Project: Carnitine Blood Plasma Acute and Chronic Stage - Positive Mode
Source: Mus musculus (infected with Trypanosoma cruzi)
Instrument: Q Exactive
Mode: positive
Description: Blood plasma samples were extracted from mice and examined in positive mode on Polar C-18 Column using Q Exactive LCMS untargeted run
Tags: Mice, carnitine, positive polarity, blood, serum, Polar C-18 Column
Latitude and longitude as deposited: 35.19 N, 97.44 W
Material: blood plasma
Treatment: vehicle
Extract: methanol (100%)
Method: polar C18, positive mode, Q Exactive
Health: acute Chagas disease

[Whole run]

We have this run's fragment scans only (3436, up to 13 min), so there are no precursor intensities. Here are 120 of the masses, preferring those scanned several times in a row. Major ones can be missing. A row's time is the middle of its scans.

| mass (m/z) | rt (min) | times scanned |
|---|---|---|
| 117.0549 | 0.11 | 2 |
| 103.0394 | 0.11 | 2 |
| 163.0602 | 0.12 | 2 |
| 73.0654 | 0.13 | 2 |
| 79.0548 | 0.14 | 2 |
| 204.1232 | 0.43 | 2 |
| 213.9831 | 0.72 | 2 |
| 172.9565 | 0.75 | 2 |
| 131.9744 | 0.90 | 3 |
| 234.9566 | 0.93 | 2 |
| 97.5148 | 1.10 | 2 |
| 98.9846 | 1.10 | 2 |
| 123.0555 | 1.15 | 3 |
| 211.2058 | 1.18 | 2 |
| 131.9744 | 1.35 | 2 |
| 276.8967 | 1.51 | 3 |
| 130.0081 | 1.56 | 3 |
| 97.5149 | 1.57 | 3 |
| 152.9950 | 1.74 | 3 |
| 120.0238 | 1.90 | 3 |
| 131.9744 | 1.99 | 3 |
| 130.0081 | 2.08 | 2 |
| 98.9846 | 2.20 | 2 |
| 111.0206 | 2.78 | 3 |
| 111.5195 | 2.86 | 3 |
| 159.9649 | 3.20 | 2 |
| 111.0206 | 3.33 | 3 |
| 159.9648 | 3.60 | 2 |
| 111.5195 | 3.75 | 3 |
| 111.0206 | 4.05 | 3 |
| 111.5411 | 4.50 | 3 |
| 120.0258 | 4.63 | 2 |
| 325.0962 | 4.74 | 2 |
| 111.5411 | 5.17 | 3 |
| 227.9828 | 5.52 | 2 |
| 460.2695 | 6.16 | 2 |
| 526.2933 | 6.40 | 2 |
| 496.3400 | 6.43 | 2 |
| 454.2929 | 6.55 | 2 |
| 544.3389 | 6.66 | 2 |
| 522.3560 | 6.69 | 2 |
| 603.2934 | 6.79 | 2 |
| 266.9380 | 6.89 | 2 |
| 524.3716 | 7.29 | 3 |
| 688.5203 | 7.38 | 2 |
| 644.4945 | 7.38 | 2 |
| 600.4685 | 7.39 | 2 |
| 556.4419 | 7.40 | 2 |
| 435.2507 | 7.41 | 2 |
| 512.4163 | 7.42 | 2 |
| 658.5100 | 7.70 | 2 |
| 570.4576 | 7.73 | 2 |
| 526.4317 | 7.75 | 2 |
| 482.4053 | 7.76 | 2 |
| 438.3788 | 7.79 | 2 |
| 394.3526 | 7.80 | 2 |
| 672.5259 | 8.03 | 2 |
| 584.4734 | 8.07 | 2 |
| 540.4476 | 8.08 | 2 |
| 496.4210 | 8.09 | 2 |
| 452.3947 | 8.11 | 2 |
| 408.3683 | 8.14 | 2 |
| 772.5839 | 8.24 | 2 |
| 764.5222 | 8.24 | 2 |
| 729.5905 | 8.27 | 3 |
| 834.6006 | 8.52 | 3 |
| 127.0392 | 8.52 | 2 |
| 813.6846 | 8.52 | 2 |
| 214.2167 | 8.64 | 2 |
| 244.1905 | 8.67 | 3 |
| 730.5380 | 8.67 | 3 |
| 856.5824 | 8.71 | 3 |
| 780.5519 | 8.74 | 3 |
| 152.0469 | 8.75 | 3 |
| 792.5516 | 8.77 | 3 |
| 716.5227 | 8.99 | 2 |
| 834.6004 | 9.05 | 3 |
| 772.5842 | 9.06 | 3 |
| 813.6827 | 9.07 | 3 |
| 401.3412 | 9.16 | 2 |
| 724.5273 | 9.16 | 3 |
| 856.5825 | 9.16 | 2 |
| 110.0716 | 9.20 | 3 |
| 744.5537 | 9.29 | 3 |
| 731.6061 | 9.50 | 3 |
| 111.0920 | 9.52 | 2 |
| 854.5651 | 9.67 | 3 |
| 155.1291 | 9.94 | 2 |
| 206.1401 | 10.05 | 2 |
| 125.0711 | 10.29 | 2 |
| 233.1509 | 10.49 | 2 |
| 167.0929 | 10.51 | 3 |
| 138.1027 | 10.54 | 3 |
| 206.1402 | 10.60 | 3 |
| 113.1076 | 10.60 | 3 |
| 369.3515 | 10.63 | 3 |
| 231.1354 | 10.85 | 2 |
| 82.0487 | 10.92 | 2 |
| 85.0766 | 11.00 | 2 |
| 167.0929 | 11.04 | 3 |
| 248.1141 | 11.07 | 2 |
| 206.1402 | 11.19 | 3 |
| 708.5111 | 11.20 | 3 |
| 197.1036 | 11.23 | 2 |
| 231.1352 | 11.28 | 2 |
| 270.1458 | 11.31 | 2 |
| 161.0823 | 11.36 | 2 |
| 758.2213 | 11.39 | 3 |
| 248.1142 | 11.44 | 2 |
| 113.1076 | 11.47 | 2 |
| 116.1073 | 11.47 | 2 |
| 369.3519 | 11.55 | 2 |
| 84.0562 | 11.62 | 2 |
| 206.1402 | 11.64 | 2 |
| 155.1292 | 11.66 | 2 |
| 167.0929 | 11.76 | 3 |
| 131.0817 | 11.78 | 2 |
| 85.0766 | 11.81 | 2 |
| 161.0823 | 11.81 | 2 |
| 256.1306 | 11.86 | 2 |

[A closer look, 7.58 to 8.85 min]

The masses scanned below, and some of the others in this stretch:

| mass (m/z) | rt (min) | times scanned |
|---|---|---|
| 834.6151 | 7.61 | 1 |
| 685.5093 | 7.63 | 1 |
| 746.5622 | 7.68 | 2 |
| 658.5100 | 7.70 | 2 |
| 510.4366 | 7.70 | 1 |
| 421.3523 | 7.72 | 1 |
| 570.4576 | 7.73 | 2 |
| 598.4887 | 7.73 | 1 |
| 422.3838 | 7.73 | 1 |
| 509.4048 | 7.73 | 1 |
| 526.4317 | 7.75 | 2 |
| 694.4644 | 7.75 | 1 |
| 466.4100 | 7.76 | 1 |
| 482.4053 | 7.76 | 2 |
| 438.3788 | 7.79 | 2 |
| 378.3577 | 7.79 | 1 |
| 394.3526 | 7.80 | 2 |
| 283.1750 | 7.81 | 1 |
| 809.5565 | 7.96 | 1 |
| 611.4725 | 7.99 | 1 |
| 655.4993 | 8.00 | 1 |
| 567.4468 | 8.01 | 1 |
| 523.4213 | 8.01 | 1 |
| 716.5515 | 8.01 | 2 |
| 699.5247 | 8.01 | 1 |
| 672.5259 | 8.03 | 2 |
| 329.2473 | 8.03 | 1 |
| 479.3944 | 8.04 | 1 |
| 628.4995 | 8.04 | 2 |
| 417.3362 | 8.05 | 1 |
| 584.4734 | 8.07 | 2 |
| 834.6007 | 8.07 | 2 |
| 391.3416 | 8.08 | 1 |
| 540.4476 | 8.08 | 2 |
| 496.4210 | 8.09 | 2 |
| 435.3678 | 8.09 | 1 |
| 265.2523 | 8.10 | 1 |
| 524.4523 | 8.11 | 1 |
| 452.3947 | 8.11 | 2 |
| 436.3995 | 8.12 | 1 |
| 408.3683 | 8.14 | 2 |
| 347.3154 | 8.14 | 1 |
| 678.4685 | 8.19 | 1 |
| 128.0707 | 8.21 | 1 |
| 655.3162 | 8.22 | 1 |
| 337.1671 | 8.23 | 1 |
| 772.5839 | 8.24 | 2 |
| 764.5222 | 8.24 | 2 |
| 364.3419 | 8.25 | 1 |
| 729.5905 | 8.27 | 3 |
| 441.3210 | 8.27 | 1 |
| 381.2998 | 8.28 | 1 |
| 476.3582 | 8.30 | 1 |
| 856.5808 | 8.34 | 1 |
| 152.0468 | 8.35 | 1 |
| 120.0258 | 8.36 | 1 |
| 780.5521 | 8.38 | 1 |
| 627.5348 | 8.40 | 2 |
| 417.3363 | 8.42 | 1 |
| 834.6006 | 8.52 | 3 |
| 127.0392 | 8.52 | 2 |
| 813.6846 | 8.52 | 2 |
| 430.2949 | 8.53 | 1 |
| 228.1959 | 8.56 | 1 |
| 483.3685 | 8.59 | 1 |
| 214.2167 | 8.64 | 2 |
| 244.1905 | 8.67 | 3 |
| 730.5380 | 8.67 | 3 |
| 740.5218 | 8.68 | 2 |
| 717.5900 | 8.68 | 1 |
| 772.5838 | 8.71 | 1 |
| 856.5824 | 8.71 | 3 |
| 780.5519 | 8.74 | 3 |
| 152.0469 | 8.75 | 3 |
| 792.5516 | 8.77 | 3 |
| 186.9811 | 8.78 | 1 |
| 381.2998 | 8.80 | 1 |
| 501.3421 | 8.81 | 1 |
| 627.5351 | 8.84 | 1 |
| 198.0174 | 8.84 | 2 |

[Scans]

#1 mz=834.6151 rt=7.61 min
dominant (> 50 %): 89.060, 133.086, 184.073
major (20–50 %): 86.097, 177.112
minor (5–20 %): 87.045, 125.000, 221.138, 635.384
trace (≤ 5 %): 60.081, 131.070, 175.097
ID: Composition C47H90KNO6P+; not identified further. This ion alone may not settle the call. (p = 0.93).
Assigned peaks:
635.384 C34H61KO6P+
131.070 C6H11O3+
87.045 C4H7O2+
86.097 C5H12N+
60.081 C3H10N+

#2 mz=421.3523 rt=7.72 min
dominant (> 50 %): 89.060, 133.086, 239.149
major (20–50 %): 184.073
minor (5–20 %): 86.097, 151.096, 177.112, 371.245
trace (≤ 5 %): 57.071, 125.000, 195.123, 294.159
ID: By mass alone: 89.060 C4H9O2+, 86.097 C5H12N+. Often a marker: 89.060 (polyethylene glycol unit); isomers are possible. No confident formula. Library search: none.

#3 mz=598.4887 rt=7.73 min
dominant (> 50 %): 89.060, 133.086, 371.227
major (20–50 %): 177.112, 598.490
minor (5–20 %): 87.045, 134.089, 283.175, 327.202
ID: Ion C31H68NO9+, likely [M+NH4]+ of C31H64O9; structure open. (p = 0.93).
Assigned peaks:
598.490 precursor
371.227 C16H35O9+
327.202 C14H31O8+
87.045 C4H7O2+
Possible structures for C31H64O9 [M+NH4]+ (probability):
CCCCCCCCCCCCCCCOCCOCCOCCOCCOCCOCCOCCOCCO: 26%
CCCCCCCCCCCCCC(C)OCCOCCOCCOCCOCCOCCOCCOCCO (in silico): 5%
CC(C)CCCC(C)CCCC(C)CCOCCOCCOCCOCCOCCOCCOCCOCCO: 4%
not listed: 65%

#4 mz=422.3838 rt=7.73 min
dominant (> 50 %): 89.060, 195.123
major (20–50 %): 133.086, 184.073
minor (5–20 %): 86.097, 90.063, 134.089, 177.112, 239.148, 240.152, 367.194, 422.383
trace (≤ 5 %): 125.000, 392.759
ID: Ion C23H52NO5+, likely [M+NH4]+ of C23H48O5; structure open. (p = 0.89).
Assigned peaks:
422.383 precursor
195.123 C8H19O5+
Possible structures for C23H48O5 [M+NH4]+ (probability):
2-[2-[2-(2-pentadecoxyethoxy)ethoxy]ethoxy]ethanol, CCCCCCCCCCCCCCCOCCOCCOCCOCCO: 48%
not listed: 52%

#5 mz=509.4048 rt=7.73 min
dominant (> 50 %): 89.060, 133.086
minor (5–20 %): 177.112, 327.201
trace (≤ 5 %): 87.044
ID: Ion C27H57O8+, likely [M+H]+ of C27H56O8; structure open. (p = 0.97).
Assigned peaks:
327.201 C14H31O8+
87.044 C4H7O2+
Possible structures for C27H56O8 [M+H]+ (probability):
CCCCCCCCCCCCCOCCOCCOCCOCCOCCOCCOCCO: 17%
CCCCCCCCCCCC(C)OCCOCCOCCOCCOCCOCCOCCO (in silico): 8%
CC(C)CCCCCCCCCCOCCOCCOCCOCCOCCOCCOCCO: 4%
not listed: 71%

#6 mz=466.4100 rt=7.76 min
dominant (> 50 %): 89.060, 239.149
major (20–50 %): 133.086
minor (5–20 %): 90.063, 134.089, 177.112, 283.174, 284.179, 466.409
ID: Ion C25H56NO6+, likely [M+NH4]+ of C25H52O6; structure open. (p = 0.88).
Assigned peaks:
466.409 precursor
239.149 C10H23O6+
Possible structures for C25H52O6 [M+NH4]+ (probability):
CCCCCCCCCCCCCCCOCCOCCOCCOCCOCCO: 29%
CCCCCCCCCCCCCC(C)OCCOCCOCCOCCOCCO (in silico): 6%
not listed: 65%

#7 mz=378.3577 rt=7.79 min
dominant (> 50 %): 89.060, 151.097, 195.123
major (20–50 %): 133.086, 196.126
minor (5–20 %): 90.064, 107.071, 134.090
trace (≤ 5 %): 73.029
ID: Best ion formula, uncertain: C21H48NO4+. (p = 0.62).
Assigned peaks:
151.097 C6H15O4+
107.071 C4H11O3+
73.029 C3H5O2+
Possible structures for C21H44O4 [M+NH4]+ (probability):
2-[2-(2-pentadecoxyethoxy)ethoxy]ethanol, CCCCCCCCCCCCCCCOCCOCCOCCO: 47%
not listed: 53%

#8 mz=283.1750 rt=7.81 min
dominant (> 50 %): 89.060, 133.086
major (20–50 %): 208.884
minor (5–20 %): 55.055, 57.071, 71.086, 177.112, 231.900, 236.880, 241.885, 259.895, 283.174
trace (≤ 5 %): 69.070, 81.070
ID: Composition C12H27O7+; not identified further. Possibly formed in the source. (p = 0.99).
Assigned peaks:
283.174 precursor
177.112 C8H17O4+
133.086 C6H13O3+
89.060 C4H9O2+
81.070 C6H9+
71.086 C5H11+
69.070 C5H9+
57.071 C4H9+
55.055 C4H7+

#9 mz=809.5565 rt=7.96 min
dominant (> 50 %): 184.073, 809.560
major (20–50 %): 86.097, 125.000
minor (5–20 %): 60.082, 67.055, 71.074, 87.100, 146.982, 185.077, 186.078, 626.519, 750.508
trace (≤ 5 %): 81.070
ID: By mass alone: 86.097 C5H12N+, 67.055 C5H7+, 60.082 C3H10N+. No confident formula. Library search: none.

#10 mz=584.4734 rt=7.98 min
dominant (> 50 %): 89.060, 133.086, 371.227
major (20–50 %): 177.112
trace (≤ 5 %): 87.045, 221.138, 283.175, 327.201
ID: Tentatively CCCCCCCCCCCCCCOCCOCCOCCOCCOCCOCCOCCOCCO or a related isomer (C30H62O9, [M+NH4]+). (p = 0.60).
Assigned peaks:
371.227 C16H35O9+
327.201 C14H31O8+
283.175 C12H27O7+
221.138 C10H21O5+
177.112 C8H17O4+
133.086 C6H13O3+
89.060 C4H9O2+
87.045 C4H7O2+

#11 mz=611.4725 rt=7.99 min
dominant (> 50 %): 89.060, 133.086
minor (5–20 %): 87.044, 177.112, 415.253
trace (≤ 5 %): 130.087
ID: Ion C32H67O10+, likely [M+H]+ of C32H66O10; structure open. (p = 0.94). Class: Organooxygen compounds.
Assigned peaks:
177.112 C8H17O4+
133.086 C6H13O3+
89.060 C4H9O2+
87.044 C4H7O2+
Possible structures for C32H66O10 [M+H]+ (probability):
CCCCCCCCCCCCCCOCCOCCOCCOCCOCCOCCOCCOCCOCCO: 28%
not listed: 72%

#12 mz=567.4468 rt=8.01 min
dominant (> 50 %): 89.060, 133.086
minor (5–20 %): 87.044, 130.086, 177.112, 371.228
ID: Elutes with scan 10, and the two masses fit one molecule, C30H62O9, as [M+NH4]+ there and [M+H]+ here. So this ion is probably C30H63O9+.
Assigned peaks:
371.228 C16H35O9+
177.112 C8H17O4+
133.086 C6H13O3+
89.060 C4H9O2+
87.044 C4H7O2+

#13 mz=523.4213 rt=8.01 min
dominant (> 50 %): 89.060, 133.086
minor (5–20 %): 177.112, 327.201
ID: Ion C28H59O8+, likely [M+H]+ of C28H58O8; structure open. (p = 0.96).
Assigned peaks:
327.201 C14H31O8+
Possible structures for C28H58O8 [M+H]+ (probability):
CCCCCCCCCCCCCCOCCOCCOCCOCCOCCOCCOCCO: 40%
CCCCCCCCCCCCC(C)OCCOCCOCCOCCOCCOCCOCCO (in silico): 4%
not listed: 56%

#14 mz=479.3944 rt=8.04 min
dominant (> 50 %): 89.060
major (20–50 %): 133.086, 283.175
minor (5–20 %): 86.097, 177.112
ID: Ion C26H55O7+, likely [M+H]+ of C26H54O7; structure open. (p = 0.98). Class: Organooxygen compounds.
Assigned peaks:
283.175 C12H27O7+
Possible structures for C26H54O7 [M+H]+ (probability):
3,6,9,12,15,18-Hexaoxadotriacontan-1-ol, CCCCCCCCCCCCCCOCCOCCOCCOCCOCCOCCO: 29%
CCCCCCCCCCCCC(C)OCCOCCOCCOCCOCCOCCO (in silico): 5%
not listed: 66%

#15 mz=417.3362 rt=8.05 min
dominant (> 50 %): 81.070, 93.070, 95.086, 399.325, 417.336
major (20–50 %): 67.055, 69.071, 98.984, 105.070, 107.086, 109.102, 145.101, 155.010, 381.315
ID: Composition C27H45O3+; not identified further. (p = 1.00).
Assigned peaks:
417.336 precursor
399.325 C27H43O2+ (H2O lost)
381.315 C27H41O+ (2 H2O lost)
145.101 C11H13+
109.102 C8H13+
107.086 C8H11+
105.070 C8H9+
95.086 C7H11+
93.070 C7H9+
81.070 C6H9+
69.071 C5H9+
67.055 C5H7+

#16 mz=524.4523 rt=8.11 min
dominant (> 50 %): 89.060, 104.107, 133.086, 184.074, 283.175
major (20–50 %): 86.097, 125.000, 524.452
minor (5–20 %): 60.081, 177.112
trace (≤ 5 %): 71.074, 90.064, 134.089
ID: By mass alone: 133.086 C6H13O3+, 104.107 C5H14NO+, 89.060 C4H9O2+, 86.097 C5H12N+, 60.081 C3H10N+. Often a marker: 133.086 (polyethylene glycol unit), 104.107 (choline), 89.060 (polyethylene glycol unit); isomers are possible. No confident formula. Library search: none.

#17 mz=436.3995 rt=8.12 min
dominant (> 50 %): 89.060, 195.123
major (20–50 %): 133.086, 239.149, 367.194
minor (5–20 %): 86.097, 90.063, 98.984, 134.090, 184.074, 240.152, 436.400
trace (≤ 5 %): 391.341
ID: Ion C24H54NO5+, likely [M+NH4]+ of C24H50O5; structure open. (p = 0.91). Class: Organooxygen compounds.
Assigned peaks:
436.400 precursor
195.123 C8H19O5+
Possible structures for C24H50O5 [M+NH4]+ (probability):
2-[2-[2-(2-hexadecoxyethoxy)ethoxy]ethoxy]ethanol, CCCCCCCCCCCCCCCCOCCOCCOCCOCCO: 51%
not listed: 49%

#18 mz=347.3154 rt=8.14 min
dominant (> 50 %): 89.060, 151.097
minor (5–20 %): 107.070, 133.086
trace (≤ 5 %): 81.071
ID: [M+H]+ of C20H42O4; probably 2-[2-(2-tetradecoxyethoxy)ethoxy]ethanol, CCCCCCCCCCCCCCOCCOCCOCCO or a near isomer. (p = 0.74). Class: Organooxygen compounds.
Assigned peaks:
151.097 C6H15O4+
107.070 C4H11O3+
81.071 C6H9+

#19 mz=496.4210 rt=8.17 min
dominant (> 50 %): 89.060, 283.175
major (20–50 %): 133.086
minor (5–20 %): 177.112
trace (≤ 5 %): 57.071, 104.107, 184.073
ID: Appears at about the same time as scan 14, and together they fit one molecule, C26H54O7, as [M+H]+ there and [M+NH4]+ here. That would make the ion C26H58NO7+.
Assigned peaks:
283.175 C12H27O7+
57.071 C4H9+

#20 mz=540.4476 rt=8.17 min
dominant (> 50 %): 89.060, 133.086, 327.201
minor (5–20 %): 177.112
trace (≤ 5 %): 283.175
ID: Appears at about the same time as scan 13, and together they fit one molecule, C28H58O8, as [M+H]+ there and [M+NH4]+ here. Tentatively CCCCCCCCCCCCCCOCCOCCOCCOCCOCCOCCOCCO or a related isomer (C28H58O8, [M+NH4]+). (p = 0.61). Class: Organooxygen compounds.
Assigned peaks:
327.201 C14H31O8+
283.175 C12H27O7+

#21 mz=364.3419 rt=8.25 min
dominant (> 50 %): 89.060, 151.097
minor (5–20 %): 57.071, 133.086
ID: Tentatively 2-[2-(2-tetradecoxyethoxy)ethoxy]ethanol, CCCCCCCCCCCCCCOCCOCCOCCO or a related isomer (C20H42O4, [M+NH4]+). (p = 0.51).
Assigned peaks:
151.097 C6H15O4+
57.071 C4H9+
Possible structures for C20H42O4 [M+NH4]+ (probability):
2-[2-(2-tetradecoxyethoxy)ethoxy]ethanol, CCCCCCCCCCCCCCOCCOCCOCCO: 43%
2-[2-(2-tetradecan-2-yloxyethoxy)ethoxy]ethanol, CCCCCCCCCCCCC(C)OCCOCCOCCO: 5%
not listed: 52%

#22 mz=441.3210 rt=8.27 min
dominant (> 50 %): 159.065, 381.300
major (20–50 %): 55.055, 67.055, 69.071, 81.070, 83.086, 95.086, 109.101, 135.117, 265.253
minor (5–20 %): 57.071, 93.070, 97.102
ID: Ion C25H45O6+, likely [M+H]+ of C25H44O6; structure open. (p = 0.97). Class: Glycerolipids.
Assigned peaks:
381.300 C23H41O4+ (C2H4O2 lost)
265.253 C18H33O+
159.065 C7H11O4+
135.117 C10H15+
109.101 C8H13+
97.102 C7H13+
95.086 C7H11+
93.070 C7H9+
83.086 C6H11+
81.070 C6H9+
69.071 C5H9+
67.055 C5H7+
57.071 C4H9+
55.055 C4H7+

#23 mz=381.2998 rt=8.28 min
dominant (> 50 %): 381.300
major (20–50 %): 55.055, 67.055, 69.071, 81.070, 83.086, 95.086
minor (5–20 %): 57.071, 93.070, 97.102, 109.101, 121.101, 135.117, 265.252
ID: Composition C23H41O4+; not identified further. (p = 1.00). Class: Glycerolipids.
Assigned peaks:
381.300 precursor
135.117 C10H15+
121.101 C9H13+
109.101 C8H13+
97.102 C7H13+
95.086 C7H11+
93.070 C7H9+
83.086 C6H11+
81.070 C6H9+
69.071 C5H9+
67.055 C5H7+
57.071 C4H9+
55.055 C4H7+

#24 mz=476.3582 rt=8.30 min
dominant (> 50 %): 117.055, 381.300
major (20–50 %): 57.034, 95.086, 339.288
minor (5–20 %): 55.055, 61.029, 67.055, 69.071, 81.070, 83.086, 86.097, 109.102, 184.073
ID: Ion C25H50NO7+, likely [M+NH4]+ of C25H46O7; structure open. (p = 0.96).
Assigned peaks:
381.300 C23H41O4+
117.055 C5H9O3+
109.102 C8H13+
95.086 C7H11+
83.086 C6H11+
81.070 C6H9+
69.071 C5H9+
67.055 C5H7+
61.029 C2H5O2+
57.034 C3H5O+
55.055 C4H7+
Possible structures for C25H46O7 [M+NH4]+ (probability):
CCCCCCCCCCCCCCCC(CC(=O)OC(CO)COC(C)=O)OC(C)=O: 9%
not listed: 91%

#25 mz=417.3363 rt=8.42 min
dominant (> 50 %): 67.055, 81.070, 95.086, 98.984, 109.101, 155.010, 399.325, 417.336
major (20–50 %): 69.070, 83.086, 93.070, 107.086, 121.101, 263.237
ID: Best ion formula, uncertain: C27H45O3+. (p = 0.86).
Assigned peaks:
417.336 precursor
263.237 C18H31O+
121.101 C9H13+
109.101 C8H13+
107.086 C8H11+
95.086 C7H11+
93.070 C7H9+
83.086 C6H11+
81.070 C6H9+
69.070 C5H9+
67.055 C5H7+
Possible structures for C27H44O3 [M+H]+ (probability):
Calcitriol, C=C1C(=CC=C2CCCC3(C)C2CCC3C(C)CCCC(C)(C)O)CC(O)CC1O: 32%
C=C1CCC(O)C(O)C1=CC=C1CCCC2(C)C1CCC2C(C)CCCC(C)(C)O: 5%
Secalciferol, C=C1CCC(O)CC1=CC=C1CCCC2(C)C1CCC2C(C)CCC(O)C(C)(C)O: 5%
not listed: 58%

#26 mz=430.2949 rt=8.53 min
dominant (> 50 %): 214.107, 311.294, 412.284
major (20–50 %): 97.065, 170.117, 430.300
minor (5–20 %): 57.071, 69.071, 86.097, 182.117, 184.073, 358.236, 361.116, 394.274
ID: Level 3: C26H39NO4 | [M+H]+ | CCC(C)c1c(O)c(C(=O)C2C3C(C)CC(C)CC3C=CC2C2(C)OC2C)c(O)n1C or isomer.
Assigned peaks:
430.300 precursor
412.284 C26H38NO3+ (H2O lost)
394.274 C26H36NO2+ (2 H2O lost)
214.107 C10H16NO4+
182.117 C10H16NO2+
170.117 C9H16NO2+
97.065 C6H9O+
69.071 C5H9+
57.071 C4H9+

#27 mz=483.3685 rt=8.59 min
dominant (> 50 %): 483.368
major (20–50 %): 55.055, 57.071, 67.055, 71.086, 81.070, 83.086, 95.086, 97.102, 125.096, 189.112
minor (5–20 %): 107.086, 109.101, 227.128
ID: Tentative formulas, best first: C28H51O6+ 0.89. Top candidate: [M+H]+ of C28H50O6. Under C28H51O6+: assigned ions: 227.128 C12H19O4+, 189.112 C9H17O4+, 125.096 C8H13O+, 109.101 C8H13+, 107.086 C8H11+, 97.102 C7H13+, 95.086 C7H11+, 83.086 C6H11+, 81.070 C6H9+, 71.086 C5H11+, 67.055 C5H7+, 57.071 C4H9+, 55.055 C4H7+. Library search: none.

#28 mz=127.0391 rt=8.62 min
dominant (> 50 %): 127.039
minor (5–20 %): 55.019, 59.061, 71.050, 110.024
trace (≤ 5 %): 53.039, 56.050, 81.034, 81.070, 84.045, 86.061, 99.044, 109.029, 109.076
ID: Composition C6H7O3+; not identified further. (p = 0.97).
Assigned peaks:
127.039 precursor
109.029 C6H5O2+ (H2O lost)
99.044 C5H7O2+ (CO lost)
81.034 C5H5O+ (CH2O2 lost)
71.050 C4H7O+ (C2O2 lost)
55.019 C3H3O+ (C3H4O2 lost)
53.039 C4H5+ (C2H2O3 lost)

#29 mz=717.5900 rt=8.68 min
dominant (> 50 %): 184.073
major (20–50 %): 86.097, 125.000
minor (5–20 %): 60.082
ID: [M+H]+ of SM 35:1;O2, C40H81N2O6P (rule-based lipid annotation).
Assigned peaks:
184.073 C5H15NO4P+
125.000 C2H6O4P+
86.097 C5H12N+
60.082 C3H10N+

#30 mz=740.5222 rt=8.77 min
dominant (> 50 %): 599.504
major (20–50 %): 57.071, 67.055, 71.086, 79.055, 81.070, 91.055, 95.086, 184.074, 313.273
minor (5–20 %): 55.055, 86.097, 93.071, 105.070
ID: Composition C41H75NO8P+; not identified further. (p = 1.00). Class: Glycerophospholipids.
Assigned peaks:
599.504 C39H67O4+
184.074 C5H15NO4P+
105.070 C8H9+
95.086 C7H11+
93.071 C7H9+
91.055 C7H7+
86.097 C5H12N+
81.070 C6H9+
79.055 C6H7+
71.086 C5H11+
67.055 C5H7+
57.071 C4H9+
55.055 C4H7+

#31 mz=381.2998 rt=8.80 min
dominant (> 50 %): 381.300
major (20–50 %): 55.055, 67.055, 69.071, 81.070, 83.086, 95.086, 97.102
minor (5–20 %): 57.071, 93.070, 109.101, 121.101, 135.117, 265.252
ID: Composition C23H41O4+; not identified further. (p = 1.00). Class: Glycerolipids.
Assigned peaks:
381.300 precursor
265.252 C18H33O+
135.117 C10H15+
121.101 C9H13+
109.101 C8H13+
97.102 C7H13+
95.086 C7H11+
93.070 C7H9+
83.086 C6H11+
81.070 C6H9+
69.071 C5H9+
67.055 C5H7+
57.071 C4H9+
55.055 C4H7+

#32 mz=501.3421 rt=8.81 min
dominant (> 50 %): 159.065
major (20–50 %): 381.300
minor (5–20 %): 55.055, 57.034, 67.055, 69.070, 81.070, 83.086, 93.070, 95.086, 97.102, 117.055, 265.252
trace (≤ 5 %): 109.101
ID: Ion C27H49O8+, likely [M+H]+ of C27H48O8; structure open. (p = 0.98).
Assigned peaks:
381.300 C23H41O4+
159.065 C7H11O4+
117.055 C5H9O3+
109.101 C8H13+
97.102 C7H13+
95.086 C7H11+
93.070 C7H9+
83.086 C6H11+
81.070 C6H9+
69.070 C5H9+
67.055 C5H7+
57.034 C3H5O+
55.055 C4H7+

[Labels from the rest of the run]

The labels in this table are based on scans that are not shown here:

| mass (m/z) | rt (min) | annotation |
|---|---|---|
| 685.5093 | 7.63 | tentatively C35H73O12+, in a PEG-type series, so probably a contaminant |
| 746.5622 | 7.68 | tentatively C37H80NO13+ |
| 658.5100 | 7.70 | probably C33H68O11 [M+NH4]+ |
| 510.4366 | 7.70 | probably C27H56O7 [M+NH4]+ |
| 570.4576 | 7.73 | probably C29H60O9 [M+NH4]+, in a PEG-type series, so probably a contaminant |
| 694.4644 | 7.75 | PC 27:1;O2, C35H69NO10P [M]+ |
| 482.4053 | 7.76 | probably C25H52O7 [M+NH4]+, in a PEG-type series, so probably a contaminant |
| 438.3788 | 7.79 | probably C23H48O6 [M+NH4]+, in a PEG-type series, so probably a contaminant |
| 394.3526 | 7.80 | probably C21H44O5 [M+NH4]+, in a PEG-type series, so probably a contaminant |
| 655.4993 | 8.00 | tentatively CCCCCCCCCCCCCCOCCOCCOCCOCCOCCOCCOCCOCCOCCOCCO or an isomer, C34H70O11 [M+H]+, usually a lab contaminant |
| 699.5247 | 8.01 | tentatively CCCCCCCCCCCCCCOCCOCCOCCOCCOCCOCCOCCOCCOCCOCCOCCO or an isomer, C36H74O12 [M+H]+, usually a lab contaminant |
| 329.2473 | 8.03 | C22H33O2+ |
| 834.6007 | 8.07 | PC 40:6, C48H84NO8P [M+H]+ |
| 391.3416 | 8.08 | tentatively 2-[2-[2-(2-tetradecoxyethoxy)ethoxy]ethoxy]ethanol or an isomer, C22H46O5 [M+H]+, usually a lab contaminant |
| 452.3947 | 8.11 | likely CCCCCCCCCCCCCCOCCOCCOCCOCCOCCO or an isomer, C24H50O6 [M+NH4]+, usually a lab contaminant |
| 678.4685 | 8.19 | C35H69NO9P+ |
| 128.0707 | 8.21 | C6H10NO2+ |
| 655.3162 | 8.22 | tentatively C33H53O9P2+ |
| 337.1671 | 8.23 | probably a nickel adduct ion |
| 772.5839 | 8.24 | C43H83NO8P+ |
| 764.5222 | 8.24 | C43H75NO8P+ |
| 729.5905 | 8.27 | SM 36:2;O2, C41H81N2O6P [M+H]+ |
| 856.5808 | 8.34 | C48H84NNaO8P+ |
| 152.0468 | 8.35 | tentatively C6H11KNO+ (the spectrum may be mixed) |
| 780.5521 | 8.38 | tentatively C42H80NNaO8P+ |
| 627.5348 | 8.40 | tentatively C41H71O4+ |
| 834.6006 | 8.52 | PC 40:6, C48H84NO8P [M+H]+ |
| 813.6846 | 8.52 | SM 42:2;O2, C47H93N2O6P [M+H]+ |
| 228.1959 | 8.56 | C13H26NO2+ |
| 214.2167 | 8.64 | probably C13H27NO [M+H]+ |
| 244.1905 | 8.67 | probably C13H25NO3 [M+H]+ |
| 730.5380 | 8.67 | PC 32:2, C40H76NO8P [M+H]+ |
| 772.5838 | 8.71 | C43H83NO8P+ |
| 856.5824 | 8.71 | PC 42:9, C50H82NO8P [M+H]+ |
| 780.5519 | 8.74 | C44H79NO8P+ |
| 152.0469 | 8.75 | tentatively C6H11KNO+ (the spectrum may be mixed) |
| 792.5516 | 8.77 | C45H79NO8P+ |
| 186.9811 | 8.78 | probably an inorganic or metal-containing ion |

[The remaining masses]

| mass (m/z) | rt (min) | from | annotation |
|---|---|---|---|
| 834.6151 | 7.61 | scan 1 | probably C47H90KNO6P+ |
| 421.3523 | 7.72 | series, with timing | probably [M+H]+ of the molecule that gives 438.3788 (C23H48O6), in a PEG-type series, so probably a contaminant |
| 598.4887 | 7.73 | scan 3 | probably C31H64O9 [M+NH4]+ |
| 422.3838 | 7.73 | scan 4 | probably C23H48O5 [M+NH4]+ |
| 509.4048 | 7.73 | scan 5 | probably C27H56O8 [M+H]+, in a PEG-type series, so probably a contaminant |
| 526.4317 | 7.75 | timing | probably [M+NH4]+ of the molecule that gives 509.4048 (C27H56O8), in a PEG-type series, so probably a contaminant |
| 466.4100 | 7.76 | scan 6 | probably C25H52O6 [M+NH4]+ |
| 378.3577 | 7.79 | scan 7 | tentatively C21H48NO4+ |
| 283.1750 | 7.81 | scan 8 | C12H27O7+ |
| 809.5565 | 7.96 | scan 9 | unassigned |
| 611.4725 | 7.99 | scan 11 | probably C32H66O10 [M+H]+, in a PEG-type series, so probably a contaminant |
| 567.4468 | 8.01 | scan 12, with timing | probably [M+H]+ of the molecule that gives 584.4734 (tentatively CCCCCCCCCCCCCCOCCOCCOCCOCCOCCOCCOCCOCCO or an isomer), usually a lab contaminant |
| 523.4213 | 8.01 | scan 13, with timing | probably [M+H]+ of the molecule that gives 540.4476 (tentatively CCCCCCCCCCCCCCOCCOCCOCCOCCOCCOCCOCCO or an isomer), usually a lab contaminant |
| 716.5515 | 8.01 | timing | probably [M+NH4]+ of the molecule that gives 699.5247 (C36H74O12), usually a lab contaminant |
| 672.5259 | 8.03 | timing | probably [M+NH4]+ of the molecule that gives 655.4993 (C34H70O11), usually a lab contaminant |
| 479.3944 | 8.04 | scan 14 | probably C26H54O7 [M+H]+, in a PEG-type series, so probably a contaminant |
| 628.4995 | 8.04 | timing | probably [M+NH4]+ of the molecule that gives 611.4725 (C32H66O10), in a PEG-type series, so probably a contaminant |
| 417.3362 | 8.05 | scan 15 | C27H45O3+ |
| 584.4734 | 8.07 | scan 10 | tentatively CCCCCCCCCCCCCCOCCOCCOCCOCCOCCOCCOCCOCCO or an isomer, C30H62O9 [M+NH4]+, usually a lab contaminant |
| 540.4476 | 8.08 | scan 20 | tentatively CCCCCCCCCCCCCCOCCOCCOCCOCCOCCOCCOCCO or an isomer, C28H58O8 [M+NH4]+, usually a lab contaminant |
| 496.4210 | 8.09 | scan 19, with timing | probably [M+NH4]+ of the molecule that gives 479.3944 (C26H54O7), in a PEG-type series, so probably a contaminant |
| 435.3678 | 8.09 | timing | probably [M+H]+ of the molecule that gives 452.3947 (likely CCCCCCCCCCCCCCOCCOCCOCCOCCOCCO or an isomer), usually a lab contaminant |
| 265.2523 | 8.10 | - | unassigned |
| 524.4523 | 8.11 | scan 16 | unassigned |
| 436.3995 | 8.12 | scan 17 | probably C24H50O5 [M+NH4]+ |
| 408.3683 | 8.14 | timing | probably [M+NH4]+ of the molecule that gives 391.3416 (C22H46O5), usually a lab contaminant |
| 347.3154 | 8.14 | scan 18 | likely 2-[2-(2-tetradecoxyethoxy)ethoxy]ethanol or an isomer, C20H42O4 [M+H]+, usually a lab contaminant |
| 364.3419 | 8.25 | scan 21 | tentatively 2-[2-(2-tetradecoxyethoxy)ethoxy]ethanol or an isomer, C20H42O4 [M+NH4]+, usually a lab contaminant |
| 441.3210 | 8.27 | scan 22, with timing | probably [M+H-H2O]+ of the molecule that gives 476.3582 (C25H46O7) |
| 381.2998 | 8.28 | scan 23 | C23H41O4+ |
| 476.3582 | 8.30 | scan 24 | probably C25H46O7 [M+NH4]+ |
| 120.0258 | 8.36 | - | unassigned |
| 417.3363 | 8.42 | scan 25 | tentatively C27H45O3+ |
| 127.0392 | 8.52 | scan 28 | C6H7O3+ |
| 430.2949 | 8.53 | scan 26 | tentatively CCC(C)c1c(O)c(C(=O)C2C3C(C)CC(C)CC3C=CC2C2(C)OC2C)c(O)n1C or an isomer, C26H39NO4 [M+H]+ |
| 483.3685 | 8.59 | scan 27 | unassigned |
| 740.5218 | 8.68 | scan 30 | C41H75NO8P+ |
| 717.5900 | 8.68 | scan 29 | SM 35:1;O2, C40H81N2O6P [M+H]+ |
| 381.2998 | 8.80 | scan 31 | C23H41O4+ |
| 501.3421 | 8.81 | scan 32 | probably C27H48O8 [M+H]+ |
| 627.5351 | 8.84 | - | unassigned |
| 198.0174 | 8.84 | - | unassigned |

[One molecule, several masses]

- At 7.73 min, 2 masses probably come from one molecule, C27H56O8, in a PEG-type series, so probably a contaminant: 509.4048 [M+H]+ and 526.4317 [M+NH4]+.
- At 7.79 min, 2 masses probably come from one molecule, C23H48O6, in a PEG-type series, so probably a contaminant: 438.3788 [M+NH4]+ and 421.3523 [M+H]+.
- At 7.99 min, 2 masses probably come from one molecule, C32H66O10, in a PEG-type series, so probably a contaminant: 611.4725 [M+H]+ and 628.4995 [M+NH4]+.
- At 8.00 min, 2 masses probably come from one molecule, tentatively CCCCCCCCCCCCCCOCCOCCOCCOCCOCCOCCOCCOCCOCCOCCO or an isomer (C34H70O11), usually a lab contaminant: 655.4993 [M+H]+ and 672.5259 [M+NH4]+.
- At 8.01 min, 2 masses probably come from one molecule, tentatively CCCCCCCCCCCCCCOCCOCCOCCOCCOCCOCCOCCOCCOCCOCCOCCO or an isomer (C36H74O12), usually a lab contaminant: 699.5247 [M+H]+ and 716.5515 [M+NH4]+.
- At 8.04 min, 2 masses probably come from one molecule, C26H54O7, in a PEG-type series, so probably a contaminant: 479.3944 [M+H]+ and 496.4210 [M+NH4]+.
- At 8.07 min, 2 masses probably come from one molecule, tentatively CCCCCCCCCCCCCCOCCOCCOCCOCCOCCOCCOCCOCCO or an isomer (C30H62O9), usually a lab contaminant: 584.4734 [M+NH4]+ and 567.4468 [M+H]+.
- At 8.08 min, 2 masses probably come from one molecule, tentatively 2-[2-[2-(2-tetradecoxyethoxy)ethoxy]ethoxy]ethanol or an isomer (C22H46O5), usually a lab contaminant: 391.3416 [M+H]+ and 408.3683 [M+NH4]+.
- At 8.08 min, 2 masses probably come from one molecule, tentatively CCCCCCCCCCCCCCOCCOCCOCCOCCOCCOCCOCCO or an isomer (C28H58O8), usually a lab contaminant: 540.4476 [M+NH4]+ and 523.4213 [M+H]+.
- At 8.11 min, 2 masses probably come from one molecule, likely CCCCCCCCCCCCCCOCCOCCOCCOCCOCCO or an isomer (C24H50O6), usually a lab contaminant: 452.3947 [M+NH4]+ and 435.3678 [M+H]+.
- At 8.30 min, 2 masses probably come from one molecule, C25H46O7: 476.3582 [M+NH4]+ and 441.3210 [M+H-H2O]+.